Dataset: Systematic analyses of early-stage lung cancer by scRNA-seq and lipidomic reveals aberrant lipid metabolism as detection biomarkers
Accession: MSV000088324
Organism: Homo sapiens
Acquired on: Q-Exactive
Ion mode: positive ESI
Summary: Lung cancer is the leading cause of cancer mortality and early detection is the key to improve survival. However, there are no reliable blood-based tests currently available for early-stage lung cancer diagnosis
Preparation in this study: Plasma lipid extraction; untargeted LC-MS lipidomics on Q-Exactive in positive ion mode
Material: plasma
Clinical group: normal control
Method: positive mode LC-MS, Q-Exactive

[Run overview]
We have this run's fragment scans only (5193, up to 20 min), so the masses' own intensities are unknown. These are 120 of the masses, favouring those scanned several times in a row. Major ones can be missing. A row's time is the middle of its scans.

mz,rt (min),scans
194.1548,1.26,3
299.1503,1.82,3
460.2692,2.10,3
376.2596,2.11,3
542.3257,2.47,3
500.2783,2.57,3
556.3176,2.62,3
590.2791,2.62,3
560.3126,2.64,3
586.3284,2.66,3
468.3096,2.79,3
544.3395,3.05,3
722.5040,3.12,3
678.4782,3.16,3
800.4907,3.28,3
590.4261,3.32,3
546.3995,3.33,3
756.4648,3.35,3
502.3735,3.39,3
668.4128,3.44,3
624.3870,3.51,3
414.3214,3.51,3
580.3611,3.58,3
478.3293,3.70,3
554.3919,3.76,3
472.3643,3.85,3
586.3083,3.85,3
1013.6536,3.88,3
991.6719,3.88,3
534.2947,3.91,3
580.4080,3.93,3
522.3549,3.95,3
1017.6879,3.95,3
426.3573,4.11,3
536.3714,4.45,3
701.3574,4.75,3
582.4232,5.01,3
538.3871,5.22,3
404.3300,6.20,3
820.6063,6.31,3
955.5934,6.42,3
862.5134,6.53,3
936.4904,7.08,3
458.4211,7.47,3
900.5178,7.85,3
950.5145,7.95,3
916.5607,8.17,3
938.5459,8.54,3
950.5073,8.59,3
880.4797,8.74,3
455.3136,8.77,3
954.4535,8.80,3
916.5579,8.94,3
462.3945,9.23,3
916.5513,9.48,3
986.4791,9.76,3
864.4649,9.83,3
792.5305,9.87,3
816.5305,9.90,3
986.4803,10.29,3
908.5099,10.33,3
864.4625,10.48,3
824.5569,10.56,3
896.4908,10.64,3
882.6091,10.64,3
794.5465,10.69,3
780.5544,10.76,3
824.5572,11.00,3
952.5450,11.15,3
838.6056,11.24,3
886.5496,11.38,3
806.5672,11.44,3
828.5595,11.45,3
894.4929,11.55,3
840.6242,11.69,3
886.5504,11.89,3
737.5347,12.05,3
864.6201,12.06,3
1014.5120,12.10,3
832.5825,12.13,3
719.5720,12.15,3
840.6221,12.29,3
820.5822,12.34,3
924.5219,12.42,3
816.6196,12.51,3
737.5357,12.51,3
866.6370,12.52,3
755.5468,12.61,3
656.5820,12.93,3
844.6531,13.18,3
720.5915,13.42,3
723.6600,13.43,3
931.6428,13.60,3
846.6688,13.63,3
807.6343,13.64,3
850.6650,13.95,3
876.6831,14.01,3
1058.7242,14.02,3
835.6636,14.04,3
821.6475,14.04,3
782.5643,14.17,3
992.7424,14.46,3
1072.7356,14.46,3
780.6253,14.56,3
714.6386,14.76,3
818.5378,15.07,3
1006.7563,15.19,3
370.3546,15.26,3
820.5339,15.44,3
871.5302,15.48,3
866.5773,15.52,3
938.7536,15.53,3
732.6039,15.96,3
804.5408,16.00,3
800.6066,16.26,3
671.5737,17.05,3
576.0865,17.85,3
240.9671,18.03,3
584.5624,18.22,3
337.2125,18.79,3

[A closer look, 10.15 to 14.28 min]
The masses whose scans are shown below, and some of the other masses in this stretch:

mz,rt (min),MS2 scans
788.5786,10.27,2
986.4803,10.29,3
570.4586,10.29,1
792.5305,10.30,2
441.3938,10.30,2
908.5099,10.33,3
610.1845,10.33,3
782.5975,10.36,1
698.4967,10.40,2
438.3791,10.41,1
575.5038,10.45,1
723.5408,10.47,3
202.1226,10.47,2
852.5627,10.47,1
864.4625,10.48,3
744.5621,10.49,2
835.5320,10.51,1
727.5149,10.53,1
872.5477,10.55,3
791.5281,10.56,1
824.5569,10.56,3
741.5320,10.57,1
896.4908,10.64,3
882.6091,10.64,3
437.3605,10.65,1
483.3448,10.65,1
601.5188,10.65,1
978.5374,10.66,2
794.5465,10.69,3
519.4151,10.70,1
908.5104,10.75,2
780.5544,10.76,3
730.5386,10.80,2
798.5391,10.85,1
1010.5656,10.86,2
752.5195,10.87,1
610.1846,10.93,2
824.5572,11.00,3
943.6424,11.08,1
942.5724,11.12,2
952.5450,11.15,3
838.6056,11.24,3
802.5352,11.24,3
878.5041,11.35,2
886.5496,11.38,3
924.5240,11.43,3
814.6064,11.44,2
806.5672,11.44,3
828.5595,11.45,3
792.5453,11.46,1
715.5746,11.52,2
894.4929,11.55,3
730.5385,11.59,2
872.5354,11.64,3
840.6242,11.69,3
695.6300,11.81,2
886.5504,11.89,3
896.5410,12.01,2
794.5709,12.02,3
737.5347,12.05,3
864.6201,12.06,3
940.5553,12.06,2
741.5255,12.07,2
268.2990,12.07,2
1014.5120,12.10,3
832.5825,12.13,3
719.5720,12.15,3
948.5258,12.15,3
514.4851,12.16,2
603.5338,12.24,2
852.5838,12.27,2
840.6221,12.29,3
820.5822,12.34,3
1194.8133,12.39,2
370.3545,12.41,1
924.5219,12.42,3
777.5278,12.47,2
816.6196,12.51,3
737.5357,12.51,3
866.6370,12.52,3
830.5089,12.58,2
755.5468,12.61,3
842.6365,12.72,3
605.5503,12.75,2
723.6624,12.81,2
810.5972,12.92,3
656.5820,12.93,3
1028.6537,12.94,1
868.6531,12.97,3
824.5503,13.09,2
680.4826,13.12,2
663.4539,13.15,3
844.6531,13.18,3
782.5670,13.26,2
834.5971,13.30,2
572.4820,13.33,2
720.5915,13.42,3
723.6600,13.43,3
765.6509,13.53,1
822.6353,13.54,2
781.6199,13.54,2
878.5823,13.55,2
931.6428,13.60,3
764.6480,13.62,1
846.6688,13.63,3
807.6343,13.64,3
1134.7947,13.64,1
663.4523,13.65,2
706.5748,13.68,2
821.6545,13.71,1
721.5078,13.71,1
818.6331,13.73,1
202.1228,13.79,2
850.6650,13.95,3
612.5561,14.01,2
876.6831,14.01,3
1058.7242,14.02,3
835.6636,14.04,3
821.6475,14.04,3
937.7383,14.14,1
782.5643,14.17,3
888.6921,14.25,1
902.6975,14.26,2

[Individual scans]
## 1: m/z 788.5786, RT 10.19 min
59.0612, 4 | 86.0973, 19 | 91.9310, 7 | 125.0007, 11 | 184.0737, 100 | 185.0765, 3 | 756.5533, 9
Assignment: Ion formula probably C43H83NO9P+.
Peaks: 756.5533 = C42H79NO8P+ loss of CH4O; 125.0007 = C2H6O4P+; 86.0973 = C5H12N+

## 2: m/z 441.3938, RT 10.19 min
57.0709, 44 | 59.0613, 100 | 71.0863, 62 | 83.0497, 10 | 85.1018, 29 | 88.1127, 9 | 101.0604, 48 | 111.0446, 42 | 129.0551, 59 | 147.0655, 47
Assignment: Likely formula C27H52O4 ([M+H]+, ion C27H53O4+). Confidence 0.90. Likely class: Fatty Acyls.
Candidates for C27H52O4 [M+H]+, with the chance of each: CCCCCCCCCCCCCOC(=O)CCCCC(=O)OCCCCCCCC (in silico): 14%; none of these: 86%
Peaks: 147.0655 = C6H11O4+; 129.0551 = C6H9O3+; 111.0446 = C6H7O2+; 101.0604 = C5H9O2+; 85.1018 = C6H13+; 83.0497 = C5H7O+; 71.0863 = C5H11+; 57.0709 = C4H9+

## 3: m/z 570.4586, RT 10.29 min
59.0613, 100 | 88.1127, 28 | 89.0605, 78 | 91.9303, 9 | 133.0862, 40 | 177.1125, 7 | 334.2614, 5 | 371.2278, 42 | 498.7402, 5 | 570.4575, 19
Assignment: Ion formula probably C29H64NO9+. The call may need more than this one scan. Confidence 0.67.
Peaks: 570.4575 = C29H64NO9+ precursor; 371.2278 = C16H35O9+; 177.1125 = C8H17O4+; 133.0862 = C6H13O3+; 89.0605 = C4H9O2+

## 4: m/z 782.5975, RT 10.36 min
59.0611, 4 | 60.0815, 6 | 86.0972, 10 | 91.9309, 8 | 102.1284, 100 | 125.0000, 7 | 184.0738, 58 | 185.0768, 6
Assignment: By mass alone: 102.1284 C6H16N+, 86.0972 C5H12N+, 60.0815 C3H10N+.

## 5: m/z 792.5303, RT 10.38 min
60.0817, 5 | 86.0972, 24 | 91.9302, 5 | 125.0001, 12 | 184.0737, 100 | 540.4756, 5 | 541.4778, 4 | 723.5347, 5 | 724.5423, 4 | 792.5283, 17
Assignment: By mass alone: 86.0972 C5H12N+, 60.0817 C3H10N+.

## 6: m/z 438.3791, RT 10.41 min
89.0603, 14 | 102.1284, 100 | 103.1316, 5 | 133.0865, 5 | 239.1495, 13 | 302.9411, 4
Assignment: Ion formula probably C23H52NO6+. Confidence 0.76. Likely class: Organooxygen compounds.
Peaks: 239.1495 = C10H23O6+

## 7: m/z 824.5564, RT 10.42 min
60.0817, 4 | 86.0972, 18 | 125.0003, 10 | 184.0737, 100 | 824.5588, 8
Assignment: Probably PC 36:2, C44H84NO8P, as [M+K]+. Another ion of the same compound would help confirm this. Confidence 0.75.
Peaks: 824.5588 = C44H84KNO8P+ precursor; 86.0972 = C5H12N+

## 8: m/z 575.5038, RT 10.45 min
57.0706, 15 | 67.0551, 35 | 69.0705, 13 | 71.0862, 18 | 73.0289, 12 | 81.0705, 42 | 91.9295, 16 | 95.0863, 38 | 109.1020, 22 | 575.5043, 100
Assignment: Ion formula probably C37H67O4+. The call may need more than this one scan. Confidence 0.67.
Peaks: 575.5043 = C37H67O4+ precursor; 109.1020 = C8H13+; 95.0863 = C7H11+; 81.0705 = C6H9+; 73.0289 = C3H5O2+; 71.0862 = C5H11+; 69.0705 = C5H9+; 67.0551 = C5H7+; 57.0706 = C4H9+

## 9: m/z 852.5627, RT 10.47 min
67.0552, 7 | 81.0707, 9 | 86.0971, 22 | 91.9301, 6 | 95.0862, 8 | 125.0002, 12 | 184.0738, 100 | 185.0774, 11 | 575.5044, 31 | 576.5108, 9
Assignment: Composition C43H83NO13P+; not identified further. Confidence 0.96. Likely class: Glycerophospholipids. This scan alone may not settle the call.
Peaks: 576.5108 = C33H71NO4P+; 575.5044 = C37H67O4+; 125.0002 = C2H6O4P+; 95.0862 = C7H11+; 81.0707 = C6H9+; 67.0552 = C5H7+

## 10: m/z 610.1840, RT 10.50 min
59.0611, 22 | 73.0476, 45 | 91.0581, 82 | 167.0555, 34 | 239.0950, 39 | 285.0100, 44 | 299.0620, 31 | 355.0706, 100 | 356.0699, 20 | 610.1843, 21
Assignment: Reads as siloxane background ion. Confidence 0.95.

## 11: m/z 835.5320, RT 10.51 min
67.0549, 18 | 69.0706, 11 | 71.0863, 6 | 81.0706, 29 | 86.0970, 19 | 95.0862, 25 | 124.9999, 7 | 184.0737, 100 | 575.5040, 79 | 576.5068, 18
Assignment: By mass alone: 95.0862 C7H11+, 86.0970 C5H12N+, 81.0706 C6H9+, 71.0863 C5H11+, 69.0706 C5H9+, 67.0549 C5H7+.

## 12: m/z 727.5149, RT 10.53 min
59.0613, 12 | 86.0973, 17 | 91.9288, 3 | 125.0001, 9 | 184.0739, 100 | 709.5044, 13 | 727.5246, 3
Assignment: By mass alone: 86.0973 C5H12N+, 59.0613 C2H7N2+. Formula candidates: C36H77N2O8P2+, score 0.08.

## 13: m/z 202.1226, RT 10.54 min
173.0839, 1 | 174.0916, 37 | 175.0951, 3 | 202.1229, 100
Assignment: Tentatively 6-ethoxy-2,4-dimethylquinoline, CCOc1ccc2nc(C)cc(C)c2c1 (C13H15NO, [M+H]+). Confidence 0.67. Likely class: Quinolines and derivatives.
Candidates for C13H15NO [M+H]+, with the chance of each: 6-ethoxy-2,4-dimethylquinoline, CCOc1ccc2nc(C)cc(C)c2c1: 67%; none of these: 33%
Peaks: 202.1229 = C13H16NO+ precursor; 174.0916 = C11H12NO+ loss of C2H4

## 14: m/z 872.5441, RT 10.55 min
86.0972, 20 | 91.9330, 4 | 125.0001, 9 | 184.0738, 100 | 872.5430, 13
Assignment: Ion formula probably C47H80NNaO10P+. Another ion of the same compound would help confirm this. Confidence 0.80.
Peaks: 872.5430 = C47H80NNaO10P+ precursor; 86.0972 = C5H12N+

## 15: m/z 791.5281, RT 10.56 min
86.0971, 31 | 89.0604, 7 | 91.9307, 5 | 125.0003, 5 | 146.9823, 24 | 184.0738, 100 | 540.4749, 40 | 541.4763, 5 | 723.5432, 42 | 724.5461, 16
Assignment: By mass alone: 89.0604 C4H9O2+, 86.0971 C5H12N+.

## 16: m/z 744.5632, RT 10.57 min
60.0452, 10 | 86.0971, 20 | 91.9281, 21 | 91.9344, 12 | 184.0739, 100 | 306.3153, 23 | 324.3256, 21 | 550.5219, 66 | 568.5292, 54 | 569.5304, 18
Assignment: By mass alone: 86.0971 C5H12N+, 60.0452 C2H6NO+.

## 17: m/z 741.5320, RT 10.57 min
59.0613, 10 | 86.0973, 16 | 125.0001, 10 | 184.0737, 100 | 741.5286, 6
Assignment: By mass alone: 86.0973 C5H12N+, 59.0613 C2H7N2+.

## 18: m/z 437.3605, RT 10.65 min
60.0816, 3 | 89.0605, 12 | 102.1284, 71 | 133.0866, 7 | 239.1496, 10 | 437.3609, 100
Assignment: By mass alone: 102.1284 C6H16N+, 89.0605 C4H9O2+. Often a marker: 89.0605 (polyethylene glycol unit); isomers are possible.

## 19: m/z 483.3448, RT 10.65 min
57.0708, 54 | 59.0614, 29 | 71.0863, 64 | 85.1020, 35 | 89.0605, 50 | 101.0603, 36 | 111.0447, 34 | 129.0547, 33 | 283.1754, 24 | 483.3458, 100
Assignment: Tentatively 2-O-(8-methylnonyl) 1-O-undecyl benzene-1,2-dicarboxylate, CCCCCCCCCCCOC(=O)c1ccccc1C(=O)OCCCCCCCC(C)C or a related isomer (C29H48O4, [M+Na]+). Another ion of the same compound would help confirm this. Confidence 0.51.
Peaks: 483.3458 = C29H48NaO4+ precursor; 129.0547 = C6H9O3+; 111.0447 = C6H7O2+; 101.0603 = C5H9O2+; 85.1020 = C6H13+; 71.0863 = C5H11+; 57.0708 = C4H9+

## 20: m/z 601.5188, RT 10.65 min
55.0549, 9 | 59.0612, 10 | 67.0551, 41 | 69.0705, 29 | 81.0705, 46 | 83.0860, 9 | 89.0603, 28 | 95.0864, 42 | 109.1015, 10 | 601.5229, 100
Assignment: Likely formula C39H70O5 ([M+H-H2O]+, ion C39H69O4+). Confidence 0.86. Likely class: Glycerolipids.
Peaks: 601.5229 = C39H69O4+ precursor; 109.1015 = C8H13+; 95.0864 = C7H11+; 83.0860 = C6H11+; 81.0705 = C6H9+; 69.0705 = C5H9+; 67.0551 = C5H7+; 55.0549 = C4H7+

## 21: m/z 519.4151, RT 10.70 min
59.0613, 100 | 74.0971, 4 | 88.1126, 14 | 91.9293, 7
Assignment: Formula candidates: C31H55N2O4+, score 0.64. Top candidate: [M+H]+ of C31H54N2O4. If C31H55N2O4+: fragments: 88.1126 C5H14N+, 74.0971 C4H12N+, 59.0613 C2H7N2+.

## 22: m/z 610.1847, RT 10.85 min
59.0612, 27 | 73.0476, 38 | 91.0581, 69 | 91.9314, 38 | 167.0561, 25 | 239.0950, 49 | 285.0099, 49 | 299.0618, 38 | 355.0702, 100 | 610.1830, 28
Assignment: Reads as siloxane background ion. Confidence 0.95.

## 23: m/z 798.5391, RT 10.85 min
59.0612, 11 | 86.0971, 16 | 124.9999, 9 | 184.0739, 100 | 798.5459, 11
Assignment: By mass alone: 86.0971 C5H12N+, 59.0612 C2H7N2+.

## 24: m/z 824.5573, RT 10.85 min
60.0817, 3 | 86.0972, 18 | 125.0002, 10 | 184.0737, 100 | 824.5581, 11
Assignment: Probably PC 36:2, C44H84NO8P, as [M+K]+. Another ion of the same compound would help confirm this. Confidence 0.75.
Peaks: 824.5581 = C44H84KNO8P+ precursor; 86.0972 = C5H12N+

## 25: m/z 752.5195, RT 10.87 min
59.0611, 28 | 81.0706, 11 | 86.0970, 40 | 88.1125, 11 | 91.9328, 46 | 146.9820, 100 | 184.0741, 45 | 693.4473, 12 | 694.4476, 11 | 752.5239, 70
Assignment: Likely formula C40H76NO8P ([M+Na]+, ion C40H76NNaO8P+). Confidence 0.85. Likely class: Glycerophospholipids.
Peaks: 752.5239 = C40H76NNaO8P+ precursor; 694.4476 = C36H66NNaO8P+ loss of C4H10; 693.4473 = C37H67NaO8P+ loss of C3H9N; 146.9820 = C2H5NaO4P+; 88.1125 = C5H14N+; 86.0970 = C5H12N+; 81.0706 = C6H9+

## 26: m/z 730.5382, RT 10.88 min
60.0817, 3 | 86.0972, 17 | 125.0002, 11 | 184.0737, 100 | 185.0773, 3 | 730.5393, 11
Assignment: Elutes with scan 25, and the two masses fit one molecule, C40H76NO8P, as [M+Na]+ there and [M+H]+ here. phosphatidylcholine; PC 32:2; C40H76NO8P; [M+H]+.
Peaks: 730.5393 = C40H77NO8P+ precursor; 125.0002 = C2H6O4P+; 86.0972 = C5H12N+

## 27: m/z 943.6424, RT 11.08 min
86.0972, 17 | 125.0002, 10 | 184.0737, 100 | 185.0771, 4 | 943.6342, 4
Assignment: Ion formula probably C50H92N2O12P+. Confidence 0.60.
Peaks: 943.6342 = C50H92N2O12P+ precursor; 125.0002 = C2H6O4P+; 86.0972 = C5H12N+

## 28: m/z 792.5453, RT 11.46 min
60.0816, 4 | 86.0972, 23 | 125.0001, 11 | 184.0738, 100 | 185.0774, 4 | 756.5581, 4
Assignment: Ion formula probably C45H77NO8P+.

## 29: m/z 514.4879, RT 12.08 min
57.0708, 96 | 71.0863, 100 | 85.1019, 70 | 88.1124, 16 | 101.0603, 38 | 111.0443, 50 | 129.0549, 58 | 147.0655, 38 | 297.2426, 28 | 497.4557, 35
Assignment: By mass alone: 88.1124 C5H14N+, 85.1019 C6H13+, 71.0863 C5H11+, 57.0708 C4H9+.

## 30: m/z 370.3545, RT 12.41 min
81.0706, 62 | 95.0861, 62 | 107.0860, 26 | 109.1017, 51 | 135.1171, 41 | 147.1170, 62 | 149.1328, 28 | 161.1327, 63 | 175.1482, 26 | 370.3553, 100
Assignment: Composition C27H45+; not identified further. Confidence 0.98. Likely class: Steroids and steroid derivatives. The selected precursor is its M+1 isotope peak.

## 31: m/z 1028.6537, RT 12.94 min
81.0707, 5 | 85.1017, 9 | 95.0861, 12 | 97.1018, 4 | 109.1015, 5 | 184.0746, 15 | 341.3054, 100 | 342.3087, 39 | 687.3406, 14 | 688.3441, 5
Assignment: By mass alone: 95.0861 C7H11+, 85.1017 C6H13+.

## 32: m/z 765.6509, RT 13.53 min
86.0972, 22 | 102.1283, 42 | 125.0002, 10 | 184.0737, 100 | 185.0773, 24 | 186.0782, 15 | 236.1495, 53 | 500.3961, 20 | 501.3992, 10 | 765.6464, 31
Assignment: By mass alone: 102.1283 C6H16N+, 86.0972 C5H12N+.

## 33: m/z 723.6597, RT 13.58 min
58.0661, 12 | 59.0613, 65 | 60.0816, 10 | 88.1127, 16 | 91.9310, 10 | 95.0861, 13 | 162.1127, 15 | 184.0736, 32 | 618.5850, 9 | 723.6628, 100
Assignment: By mass alone: 95.0861 C7H11+, 88.1127 C5H14N+, 60.0816 C3H10N+, 59.0613 C2H7N2+, 58.0661 C3H8N+.

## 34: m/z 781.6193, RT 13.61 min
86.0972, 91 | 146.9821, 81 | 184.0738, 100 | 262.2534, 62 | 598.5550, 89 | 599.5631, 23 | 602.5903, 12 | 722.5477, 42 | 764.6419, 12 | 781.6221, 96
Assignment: Ion formula probably C43H87N2NaO6P+. Confidence 0.75.
Peaks: 781.6221 = C43H87N2NaO6P+ precursor; 722.5477 = C40H78NNaO6P+ loss of C3H9N; 146.9821 = C2H5NaO4P+; 86.0972 = C5H12N+

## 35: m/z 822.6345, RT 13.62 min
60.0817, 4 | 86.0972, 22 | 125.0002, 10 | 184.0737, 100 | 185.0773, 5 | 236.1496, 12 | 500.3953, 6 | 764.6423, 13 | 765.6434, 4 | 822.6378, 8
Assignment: Probably PC O-40:5, C48H88NO7P, as [M+H]+. Confidence 0.87.
Peaks: 822.6378 = C48H89NO7P+ precursor; 125.0002 = C2H6O4P+; 86.0972 = C5H12N+; 60.0817 = C3H10N+

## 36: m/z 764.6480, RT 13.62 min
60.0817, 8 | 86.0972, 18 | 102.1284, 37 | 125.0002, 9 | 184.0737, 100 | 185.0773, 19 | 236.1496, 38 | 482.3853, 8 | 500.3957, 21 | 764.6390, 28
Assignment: By mass alone: 102.1284 C6H16N+, 86.0972 C5H12N+, 60.0817 C3H10N+.

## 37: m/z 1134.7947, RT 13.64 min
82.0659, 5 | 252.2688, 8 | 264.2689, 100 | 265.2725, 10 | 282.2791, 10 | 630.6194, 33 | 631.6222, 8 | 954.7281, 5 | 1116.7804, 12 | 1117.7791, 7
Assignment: Likely formula C60H111NO18 ([M+H]+, ion C60H112NO18+). Confidence 0.99. Likely class: Sphingolipids.
Peaks: 1116.7804 = C60H110NO17+ loss of H2O; 954.7281 = C54H100NO12+; 630.6194 = C42H80NO2+; 282.2791 = C18H36NO+; 264.2689 = C18H34N+; 252.2688 = C17H34N+; 82.0659 = C5H8N+

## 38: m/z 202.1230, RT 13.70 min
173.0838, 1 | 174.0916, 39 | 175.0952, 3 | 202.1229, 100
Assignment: Tentatively 6-ethoxy-2,4-dimethylquinoline, CCOc1ccc2nc(C)cc(C)c2c1 (C13H15NO, [M+H]+). Confidence 0.67.
Candidates for C13H15NO [M+H]+, with the chance of each: 6-ethoxy-2,4-dimethylquinoline, CCOc1ccc2nc(C)cc(C)c2c1: 67%; none of these: 33%
Peaks: 202.1229 = C13H16NO+ precursor; 174.0916 = C11H12NO+ loss of C2H4

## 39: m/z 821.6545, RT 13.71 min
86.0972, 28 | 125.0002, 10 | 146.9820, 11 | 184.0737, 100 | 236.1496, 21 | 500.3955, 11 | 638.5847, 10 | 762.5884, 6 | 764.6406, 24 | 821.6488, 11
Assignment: Composition C46H91N2NaO6P+; not identified further. This scan alone may not settle the call. Confidence 0.90.
Peaks: 821.6488 = C46H91N2NaO6P+ precursor; 764.6406 = C46H87NO5P+; 146.9820 = C2H5NaO4P+; 86.0972 = C5H12N+

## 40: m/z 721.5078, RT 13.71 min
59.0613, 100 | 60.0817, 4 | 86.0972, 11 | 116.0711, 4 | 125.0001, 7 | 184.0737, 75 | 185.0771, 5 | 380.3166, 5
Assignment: By mass alone: 86.0972 C5H12N+, 59.0613 C2H7N2+.

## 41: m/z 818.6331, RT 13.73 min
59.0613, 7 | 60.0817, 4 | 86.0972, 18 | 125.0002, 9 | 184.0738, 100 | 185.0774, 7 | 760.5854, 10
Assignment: By mass alone: 86.0972 C5H12N+, 59.0613 C2H7N2+.

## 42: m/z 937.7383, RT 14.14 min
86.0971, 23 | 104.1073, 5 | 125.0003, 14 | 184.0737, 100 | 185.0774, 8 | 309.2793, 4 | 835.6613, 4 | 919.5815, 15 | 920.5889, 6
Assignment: By mass alone: 104.1073 C5H14NO+, 86.0971 C5H12N+.

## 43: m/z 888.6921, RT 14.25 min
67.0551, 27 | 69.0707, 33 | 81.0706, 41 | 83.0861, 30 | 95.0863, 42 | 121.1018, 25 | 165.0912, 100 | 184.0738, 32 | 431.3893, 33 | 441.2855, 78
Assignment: By mass alone: 121.1018 C9H13+, 95.0863 C7H11+, 83.0861 C6H11+, 81.0706 C6H9+, 69.0707 C5H9+, 67.0551 C5H7+.

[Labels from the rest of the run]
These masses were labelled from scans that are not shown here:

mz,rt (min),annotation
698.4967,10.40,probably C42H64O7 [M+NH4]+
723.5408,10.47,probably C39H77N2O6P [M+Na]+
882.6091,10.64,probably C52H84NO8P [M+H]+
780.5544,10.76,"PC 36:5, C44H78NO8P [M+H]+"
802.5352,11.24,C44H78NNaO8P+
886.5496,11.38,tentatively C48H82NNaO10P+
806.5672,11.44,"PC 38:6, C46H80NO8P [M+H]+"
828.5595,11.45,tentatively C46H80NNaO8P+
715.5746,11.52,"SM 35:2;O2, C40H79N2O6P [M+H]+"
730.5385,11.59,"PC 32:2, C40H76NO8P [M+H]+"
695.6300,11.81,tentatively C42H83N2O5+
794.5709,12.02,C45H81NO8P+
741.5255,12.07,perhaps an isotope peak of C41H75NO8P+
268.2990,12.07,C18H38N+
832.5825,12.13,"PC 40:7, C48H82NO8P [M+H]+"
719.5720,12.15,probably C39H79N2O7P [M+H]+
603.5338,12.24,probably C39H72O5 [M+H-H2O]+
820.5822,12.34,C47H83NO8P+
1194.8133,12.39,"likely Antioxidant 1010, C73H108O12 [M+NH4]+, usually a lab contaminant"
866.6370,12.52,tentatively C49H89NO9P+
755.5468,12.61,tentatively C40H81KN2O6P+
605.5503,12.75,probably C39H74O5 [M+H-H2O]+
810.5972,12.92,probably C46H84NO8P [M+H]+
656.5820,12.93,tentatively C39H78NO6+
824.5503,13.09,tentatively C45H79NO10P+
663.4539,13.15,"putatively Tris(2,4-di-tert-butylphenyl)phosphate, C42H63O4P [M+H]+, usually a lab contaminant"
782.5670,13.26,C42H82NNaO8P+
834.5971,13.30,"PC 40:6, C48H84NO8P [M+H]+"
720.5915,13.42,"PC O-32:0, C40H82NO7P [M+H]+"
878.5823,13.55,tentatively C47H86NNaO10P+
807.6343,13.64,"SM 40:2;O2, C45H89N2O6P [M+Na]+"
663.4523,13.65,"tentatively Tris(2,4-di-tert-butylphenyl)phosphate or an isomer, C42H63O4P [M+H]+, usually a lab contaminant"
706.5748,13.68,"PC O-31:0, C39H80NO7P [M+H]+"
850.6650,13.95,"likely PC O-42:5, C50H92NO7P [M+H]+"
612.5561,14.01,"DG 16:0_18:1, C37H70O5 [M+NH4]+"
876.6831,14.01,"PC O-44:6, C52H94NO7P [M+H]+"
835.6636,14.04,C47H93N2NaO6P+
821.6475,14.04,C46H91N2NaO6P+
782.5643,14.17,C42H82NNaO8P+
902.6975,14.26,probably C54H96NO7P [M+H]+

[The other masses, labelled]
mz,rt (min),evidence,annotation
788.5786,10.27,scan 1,tentatively C43H83NO9P+
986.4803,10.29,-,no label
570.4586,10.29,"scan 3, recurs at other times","tentatively C29H64NO9+ (perhaps background, or a peak's tail)"
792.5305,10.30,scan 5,no label
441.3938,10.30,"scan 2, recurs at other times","probably C27H52O4 [M+H]+ (perhaps background, or a peak's tail)"
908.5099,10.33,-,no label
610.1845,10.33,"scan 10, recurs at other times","probably a siloxane background ion (perhaps background, or a peak's tail)"
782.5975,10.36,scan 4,no label
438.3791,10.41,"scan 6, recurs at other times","tentatively C23H52NO6+ (perhaps background, or a peak's tail)"
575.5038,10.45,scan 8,tentatively C37H67O4+
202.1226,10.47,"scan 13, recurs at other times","tentatively 6-ethoxy-2,4-dimethylquinoline, C13H15NO [M+H]+ (perhaps background, or a peak's tail)"
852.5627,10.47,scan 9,probably C43H83NO13P+
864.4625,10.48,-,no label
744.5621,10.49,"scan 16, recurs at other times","no label (perhaps background, or a peak's tail)"
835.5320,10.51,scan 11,no label
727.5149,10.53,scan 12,no label
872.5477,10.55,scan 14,tentatively C47H80NNaO10P+
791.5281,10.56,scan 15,no label
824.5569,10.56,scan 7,"likely PC 36:2, C44H84NO8P [M+K]+"
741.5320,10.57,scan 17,no label
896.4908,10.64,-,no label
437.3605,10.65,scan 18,no label
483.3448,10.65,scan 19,"tentatively 2-O-(8-methylnonyl) 1-O-undecyl benzene-1,2-dicarboxylate or an isomer, C29H48O4 [M+Na]+, usually a lab contaminant"
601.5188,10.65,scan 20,probably C39H70O5 [M+H-H2O]+
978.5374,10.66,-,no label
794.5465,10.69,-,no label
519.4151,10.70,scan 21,no label
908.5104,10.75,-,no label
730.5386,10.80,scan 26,"PC 32:2, C40H76NO8P [M+H]+"
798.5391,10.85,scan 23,no label
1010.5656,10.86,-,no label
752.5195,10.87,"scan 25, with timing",probably [M+Na]+ of the molecule that gives 730.5386 (PC 32:2)
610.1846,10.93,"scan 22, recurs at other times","probably a siloxane background ion (perhaps background, or a peak's tail)"
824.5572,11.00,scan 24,"likely PC 36:2, C44H84NO8P [M+K]+"
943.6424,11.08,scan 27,tentatively C50H92N2O12P+
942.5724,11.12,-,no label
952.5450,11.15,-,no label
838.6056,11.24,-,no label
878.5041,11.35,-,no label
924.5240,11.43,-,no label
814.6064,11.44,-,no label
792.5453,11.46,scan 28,perhaps an isotope peak of C45H77NO8P+
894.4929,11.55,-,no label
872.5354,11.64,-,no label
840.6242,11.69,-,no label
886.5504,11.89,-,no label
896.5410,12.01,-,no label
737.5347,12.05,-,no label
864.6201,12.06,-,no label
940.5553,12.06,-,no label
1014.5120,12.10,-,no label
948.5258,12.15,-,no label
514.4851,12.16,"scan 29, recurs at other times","no label (perhaps background, or a peak's tail)"
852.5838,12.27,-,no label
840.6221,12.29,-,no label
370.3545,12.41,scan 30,perhaps an isotope peak of C27H45+
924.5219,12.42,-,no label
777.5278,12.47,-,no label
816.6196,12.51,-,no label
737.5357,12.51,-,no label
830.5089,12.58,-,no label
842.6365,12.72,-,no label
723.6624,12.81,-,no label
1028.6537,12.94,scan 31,no label
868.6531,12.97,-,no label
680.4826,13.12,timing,"probably [M+NH4]+ of the molecule that gives 663.4539 (putatively Tris(2,4-di-tert-butylphenyl)phosphate), usually a lab contaminant"
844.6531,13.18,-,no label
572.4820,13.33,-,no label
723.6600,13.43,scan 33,no label
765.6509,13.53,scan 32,no label
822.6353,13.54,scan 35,"likely PC O-40:5, C48H88NO7P [M+H]+"
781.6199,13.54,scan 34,tentatively C43H87N2NaO6P+
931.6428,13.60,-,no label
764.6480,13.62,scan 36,no label
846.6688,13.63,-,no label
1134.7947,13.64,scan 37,probably C60H111NO18 [M+H]+
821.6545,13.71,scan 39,probably C46H91N2NaO6P+
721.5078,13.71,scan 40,no label
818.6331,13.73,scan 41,no label
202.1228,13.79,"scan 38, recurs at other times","tentatively 6-ethoxy-2,4-dimethylquinoline, C13H15NO [M+H]+ (perhaps background, or a peak's tail)"
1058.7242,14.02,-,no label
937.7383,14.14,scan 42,no label
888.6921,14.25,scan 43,no label

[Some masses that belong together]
- At 10.80 min, 2 masses probably come from one molecule, PC 32:2 (C40H76NO8P): 730.5386 [M+H]+ and 752.5195 [M+Na]+.
- At 13.15 min, 2 masses probably come from one molecule, putatively Tris(2,4-di-tert-butylphenyl)phosphate (C42H63O4P), usually a lab contaminant: 663.4539 [M+H]+ and 680.4826 [M+NH4]+.